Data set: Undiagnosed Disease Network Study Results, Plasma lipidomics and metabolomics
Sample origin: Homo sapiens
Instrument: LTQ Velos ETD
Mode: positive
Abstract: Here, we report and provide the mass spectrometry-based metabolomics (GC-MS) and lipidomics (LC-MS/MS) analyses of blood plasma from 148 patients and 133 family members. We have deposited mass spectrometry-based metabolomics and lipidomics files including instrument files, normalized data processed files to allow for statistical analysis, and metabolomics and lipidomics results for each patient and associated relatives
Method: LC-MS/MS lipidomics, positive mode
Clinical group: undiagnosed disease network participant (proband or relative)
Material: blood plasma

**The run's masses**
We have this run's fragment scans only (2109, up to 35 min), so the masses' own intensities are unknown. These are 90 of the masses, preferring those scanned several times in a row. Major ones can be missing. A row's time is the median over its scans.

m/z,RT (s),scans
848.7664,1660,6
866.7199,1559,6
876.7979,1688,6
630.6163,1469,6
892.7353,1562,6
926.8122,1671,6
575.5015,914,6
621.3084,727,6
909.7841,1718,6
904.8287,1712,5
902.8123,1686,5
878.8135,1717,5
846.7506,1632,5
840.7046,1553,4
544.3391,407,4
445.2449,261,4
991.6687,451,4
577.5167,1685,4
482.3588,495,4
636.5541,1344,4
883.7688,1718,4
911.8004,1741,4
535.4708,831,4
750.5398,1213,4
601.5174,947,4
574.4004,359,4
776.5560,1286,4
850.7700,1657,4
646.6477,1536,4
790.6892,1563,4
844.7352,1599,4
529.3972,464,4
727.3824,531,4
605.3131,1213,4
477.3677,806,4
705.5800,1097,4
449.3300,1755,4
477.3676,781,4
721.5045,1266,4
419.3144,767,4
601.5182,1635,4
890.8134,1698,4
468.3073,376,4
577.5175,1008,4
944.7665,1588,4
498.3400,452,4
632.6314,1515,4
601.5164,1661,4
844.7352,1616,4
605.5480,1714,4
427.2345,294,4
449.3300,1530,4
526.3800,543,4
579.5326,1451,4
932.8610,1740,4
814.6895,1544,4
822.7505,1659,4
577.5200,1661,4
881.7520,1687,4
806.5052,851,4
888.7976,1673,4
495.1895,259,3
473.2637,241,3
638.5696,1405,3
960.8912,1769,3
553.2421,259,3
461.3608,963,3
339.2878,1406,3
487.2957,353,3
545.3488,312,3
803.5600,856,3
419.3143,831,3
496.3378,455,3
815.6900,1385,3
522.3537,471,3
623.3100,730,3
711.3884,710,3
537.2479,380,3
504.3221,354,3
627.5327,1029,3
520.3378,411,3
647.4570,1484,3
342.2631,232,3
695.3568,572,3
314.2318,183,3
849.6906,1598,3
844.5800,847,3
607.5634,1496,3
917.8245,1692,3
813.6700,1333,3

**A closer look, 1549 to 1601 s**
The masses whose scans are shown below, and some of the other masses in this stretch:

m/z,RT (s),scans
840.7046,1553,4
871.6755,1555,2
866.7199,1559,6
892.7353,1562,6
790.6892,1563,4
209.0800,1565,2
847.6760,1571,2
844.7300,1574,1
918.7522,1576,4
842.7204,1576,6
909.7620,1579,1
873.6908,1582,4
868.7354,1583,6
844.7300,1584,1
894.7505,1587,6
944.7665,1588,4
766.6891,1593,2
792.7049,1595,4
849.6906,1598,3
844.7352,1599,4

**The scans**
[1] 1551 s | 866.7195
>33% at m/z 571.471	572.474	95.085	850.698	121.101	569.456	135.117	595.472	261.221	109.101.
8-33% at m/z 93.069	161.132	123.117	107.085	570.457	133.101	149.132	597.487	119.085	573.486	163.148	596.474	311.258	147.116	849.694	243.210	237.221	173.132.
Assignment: triacylglycerol; TG 52:7; C55H92O6; [M+NH4]+.
Peaks: 93.069 C7H9+; 95.085 C7H11+; 107.085 C8H11+; 109.101 C8H13+; 119.085 C9H11+; 121.101 C9H13+; 123.117 C9H15+; 133.101 C10H13+; 135.117 C10H15+; 147.116 C11H15+; 149.132 C11H17+; 161.132 C12H17+; 163.148 C12H19+; 173.132 C13H17+; 237.221 C16H29O+; 243.210 C18H27+; 261.221 C18H29O+; 311.258 C19H35O3+; 569.456 C37H61O4+; 571.471 C37H63O4+; 573.486 C37H65O4+; 595.472 C39H63O4+; 597.487 C39H65O4+; 849.694 C55H93O6+

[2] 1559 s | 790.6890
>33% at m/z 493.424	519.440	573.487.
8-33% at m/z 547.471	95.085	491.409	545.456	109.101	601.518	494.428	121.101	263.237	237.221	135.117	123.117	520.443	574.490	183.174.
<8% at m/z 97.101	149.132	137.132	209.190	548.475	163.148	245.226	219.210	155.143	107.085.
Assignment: [M+NH4]+ of TG 46:3, C49H88O6 (rule-based lipid annotation).
Peaks: 95.085 C7H11+; 97.101 C7H13+; 107.085 C8H11+; 109.101 C8H13+; 121.101 C9H13+; 123.117 C9H15+; 135.117 C10H15+; 137.132 C10H17+; 149.132 C11H17+; 155.143 C10H19O+; 163.148 C12H19+; 183.174 C12H23O+; 209.190 C14H25O+; 219.210 C16H27+; 237.221 C16H29O+; 245.226 C18H29+; 263.237 C18H31O+; 491.409 C31H55O4+; 493.424 C31H57O4+; 519.440 C33H59O4+; 545.456 C35H61O4+; 547.471 C35H63O4+; 573.487 C37H65O4+; 601.518 C39H69O4+

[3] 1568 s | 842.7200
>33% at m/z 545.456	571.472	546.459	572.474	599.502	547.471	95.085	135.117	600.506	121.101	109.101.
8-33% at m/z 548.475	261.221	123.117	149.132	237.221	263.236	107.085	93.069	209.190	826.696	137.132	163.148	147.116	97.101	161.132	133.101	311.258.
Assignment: [M+NH4]+ of TG 50:5, C53H92O6 (rule-based lipid annotation).
Peaks: 93.069 C7H9+; 95.085 C7H11+; 97.101 C7H13+; 107.085 C8H11+; 109.101 C8H13+; 121.101 C9H13+; 123.117 C9H15+; 133.101 C10H13+; 135.117 C10H15+; 137.132 C10H17+; 147.116 C11H15+; 149.132 C11H17+; 161.132 C12H17+; 163.148 C12H19+; 209.190 C14H25O+; 237.221 C16H29O+; 261.221 C18H29O+; 263.236 C18H31O+; 311.258 C19H35O3+; 545.456 C35H61O4+; 547.471 C35H63O4+; 571.472 C37H63O4+; 599.502 C39H67O4+

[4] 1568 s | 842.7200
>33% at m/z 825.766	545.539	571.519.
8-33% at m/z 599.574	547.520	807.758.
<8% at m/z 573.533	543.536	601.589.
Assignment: Best ion formula, uncertain: C53H96NO6+. This scan alone may not settle the call.

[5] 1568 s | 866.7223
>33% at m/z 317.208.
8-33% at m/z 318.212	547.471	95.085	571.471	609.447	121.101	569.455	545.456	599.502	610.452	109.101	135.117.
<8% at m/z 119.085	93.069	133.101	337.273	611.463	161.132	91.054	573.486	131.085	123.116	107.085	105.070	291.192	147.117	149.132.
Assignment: Composition C55H96NO6+; not identified further.

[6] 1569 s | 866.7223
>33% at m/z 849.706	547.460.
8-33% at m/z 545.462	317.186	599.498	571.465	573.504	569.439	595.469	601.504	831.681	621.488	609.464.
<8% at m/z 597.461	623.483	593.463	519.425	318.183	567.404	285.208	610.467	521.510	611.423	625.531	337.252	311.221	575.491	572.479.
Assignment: Best ion formula, uncertain: C55H96NO6+. This scan alone may not settle the call.

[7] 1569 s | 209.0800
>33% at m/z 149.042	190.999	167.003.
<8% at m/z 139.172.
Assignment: Likely siloxane background ion.

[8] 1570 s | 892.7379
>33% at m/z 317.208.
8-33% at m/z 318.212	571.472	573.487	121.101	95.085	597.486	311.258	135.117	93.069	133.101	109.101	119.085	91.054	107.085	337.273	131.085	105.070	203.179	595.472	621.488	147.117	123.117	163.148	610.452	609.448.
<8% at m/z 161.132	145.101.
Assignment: Composition C57H98NO6+; not identified further.
Peaks: 91.054 C7H7+; 93.069 C7H9+; 95.085 C7H11+; 105.070 C8H9+; 107.085 C8H11+; 109.101 C8H13+; 119.085 C9H11+; 121.101 C9H13+; 123.117 C9H15+; 131.085 C10H11+; 133.101 C10H13+; 135.117 C10H15+; 145.101 C11H13+; 147.117 C11H15+; 161.132 C12H17+; 163.148 C12H19+; 203.179 C15H23+; 311.258 C19H35O3+; 337.273 C21H37O3+; 571.472 C37H63O4+; 573.487 C37H65O4+; 595.472 C39H63O4+; 597.486 C39H65O4+; 609.448 C39H61O5+; 621.488 C41H65O4+

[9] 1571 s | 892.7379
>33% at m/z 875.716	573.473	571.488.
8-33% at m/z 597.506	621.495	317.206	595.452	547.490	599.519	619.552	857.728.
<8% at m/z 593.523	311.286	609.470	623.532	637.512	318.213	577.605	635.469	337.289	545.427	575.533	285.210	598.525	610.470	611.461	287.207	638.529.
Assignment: Composition C57H98NO6+; not identified further. This scan alone may not settle the call.
Peaks: 547.490 C32H67O6+; 571.488 C41H63O+; 573.473 C36H63NO4+•; 597.506 C36H69O6+; 599.519 C43H67O+; 621.495 C37H67NO6+•

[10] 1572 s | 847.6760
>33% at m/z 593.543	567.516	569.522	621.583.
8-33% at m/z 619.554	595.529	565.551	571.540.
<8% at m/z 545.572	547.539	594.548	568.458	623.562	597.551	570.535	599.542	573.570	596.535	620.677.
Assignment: Appears at about the same time as scan 3, and the two masses fit one molecule, C53H92O6, as [M+NH4]+ there and [M+Na]+ here. So this ion is probably C53H92NaO6+.

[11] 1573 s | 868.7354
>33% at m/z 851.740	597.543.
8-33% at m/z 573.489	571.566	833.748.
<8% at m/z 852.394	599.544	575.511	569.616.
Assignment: Composition C55H98NO6+; not identified further.

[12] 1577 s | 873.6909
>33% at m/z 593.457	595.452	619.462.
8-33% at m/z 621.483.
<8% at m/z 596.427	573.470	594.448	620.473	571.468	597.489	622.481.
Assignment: Composition C55H94NaO6+; not identified further. This scan alone may not settle the call.

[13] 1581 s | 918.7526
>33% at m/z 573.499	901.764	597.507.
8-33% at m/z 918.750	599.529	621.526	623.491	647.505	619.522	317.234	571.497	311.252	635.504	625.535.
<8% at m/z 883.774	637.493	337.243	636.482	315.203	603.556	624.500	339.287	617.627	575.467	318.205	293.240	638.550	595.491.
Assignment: Best ion formula, uncertain: C59H100NO6+. Class: Glycerolipids.
Peaks: 317.234 C20H31NO2+•; 573.499 C41H65O+; 597.507 C36H69O6+; 623.491 C40H65NO4+•; 625.535 C45H69O+; 635.504 C42H67O4+; 918.750 precursor

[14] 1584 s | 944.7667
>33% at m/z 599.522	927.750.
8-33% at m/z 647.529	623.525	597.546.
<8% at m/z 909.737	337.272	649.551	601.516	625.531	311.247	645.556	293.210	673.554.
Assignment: Composition C61H102NO6+; not identified further. This scan alone may not settle the call.
Peaks: 337.272 C21H37O3+; 597.546 C37H73O5+; 599.522 C36H71O6+; 601.516 C39H69O4+; 649.551 C44H73O3+

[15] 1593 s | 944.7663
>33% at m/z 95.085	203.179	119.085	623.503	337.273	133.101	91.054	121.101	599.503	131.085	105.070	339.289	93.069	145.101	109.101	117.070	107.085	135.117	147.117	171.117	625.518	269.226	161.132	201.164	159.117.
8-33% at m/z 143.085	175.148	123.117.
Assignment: Level 3: TG 58:10 | C61H98O6 | [M+NH4]+.
Peaks: 91.054 C7H7+; 93.069 C7H9+; 95.085 C7H11+; 105.070 C8H9+; 107.085 C8H11+; 109.101 C8H13+; 117.070 C9H9+; 119.085 C9H11+; 121.101 C9H13+; 123.117 C9H15+; 131.085 C10H11+; 133.101 C10H13+; 135.117 C10H15+; 143.085 C11H11+; 145.101 C11H13+; 147.117 C11H15+; 159.117 C12H15+; 161.132 C12H17+; 171.117 C13H15+; 175.148 C13H19+; 201.164 C15H21+; 203.179 C15H23+; 269.226 C20H29+; 337.273 C21H37O3+; 339.289 C21H39O3+; 599.503 C39H67O4+; 623.503 C41H67O4+; 625.518 C41H69O4+

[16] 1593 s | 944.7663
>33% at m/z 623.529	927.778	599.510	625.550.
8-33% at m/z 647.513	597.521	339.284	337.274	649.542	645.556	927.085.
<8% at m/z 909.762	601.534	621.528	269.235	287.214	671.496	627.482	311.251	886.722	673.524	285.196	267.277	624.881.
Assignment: Composition C61H102NO6+; not identified further.

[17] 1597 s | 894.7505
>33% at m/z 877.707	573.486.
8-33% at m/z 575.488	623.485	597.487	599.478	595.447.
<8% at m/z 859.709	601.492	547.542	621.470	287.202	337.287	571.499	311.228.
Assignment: Composition C57H100NO6+; not identified further.

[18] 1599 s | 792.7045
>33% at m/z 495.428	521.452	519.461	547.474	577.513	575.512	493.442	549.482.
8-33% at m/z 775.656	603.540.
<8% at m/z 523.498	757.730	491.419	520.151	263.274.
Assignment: Composition C49H94NO6+; not identified further.

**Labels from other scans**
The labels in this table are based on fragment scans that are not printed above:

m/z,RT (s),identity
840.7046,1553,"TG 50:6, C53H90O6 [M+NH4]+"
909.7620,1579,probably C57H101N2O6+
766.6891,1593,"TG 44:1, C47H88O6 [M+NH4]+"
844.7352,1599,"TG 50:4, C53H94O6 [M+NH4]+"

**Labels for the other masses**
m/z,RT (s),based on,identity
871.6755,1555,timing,probably [M+Na]+ of the molecule that gives 866.7199 (TG 52:7)
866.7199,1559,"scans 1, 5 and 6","TG 52:7, C55H92O6 [M+NH4]+"
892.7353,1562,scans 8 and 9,C57H98NO6+
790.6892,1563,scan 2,"TG 46:3, C49H88O6 [M+NH4]+"
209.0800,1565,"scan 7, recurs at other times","probably a siloxane background ion (perhaps background, or a peak's tail)"
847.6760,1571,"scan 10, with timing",probably [M+Na]+ of the molecule that gives 842.7204 (TG 50:5)
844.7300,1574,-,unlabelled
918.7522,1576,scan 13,tentatively C59H100NO6+
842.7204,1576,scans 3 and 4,"TG 50:5, C53H92O6 [M+NH4]+"
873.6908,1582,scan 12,probably C55H94NaO6+
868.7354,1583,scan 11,probably C55H98NO6+
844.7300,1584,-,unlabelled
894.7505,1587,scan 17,probably C57H100NO6+
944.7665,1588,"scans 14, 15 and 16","TG 58:10, C61H98O6 [M+NH4]+"
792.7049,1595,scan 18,probably C49H94NO6+
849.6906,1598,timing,probably [M+Na]+ of the molecule that gives 844.7352 (TG 50:4)

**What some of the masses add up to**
- At 1559 s, 2 masses probably come from one molecule, TG 52:7 (C55H92O6): 866.7199 [M+NH4]+ and 871.6755 [M+Na]+.
- At 1576 s, 2 masses probably come from one molecule, TG 50:5 (C53H92O6): 842.7204 [M+NH4]+ and 847.6760 [M+Na]+.
- At 1599 s, 2 masses probably come from one molecule, TG 50:4 (C53H94O6): 844.7352 [M+NH4]+ and 849.6906 [M+Na]+.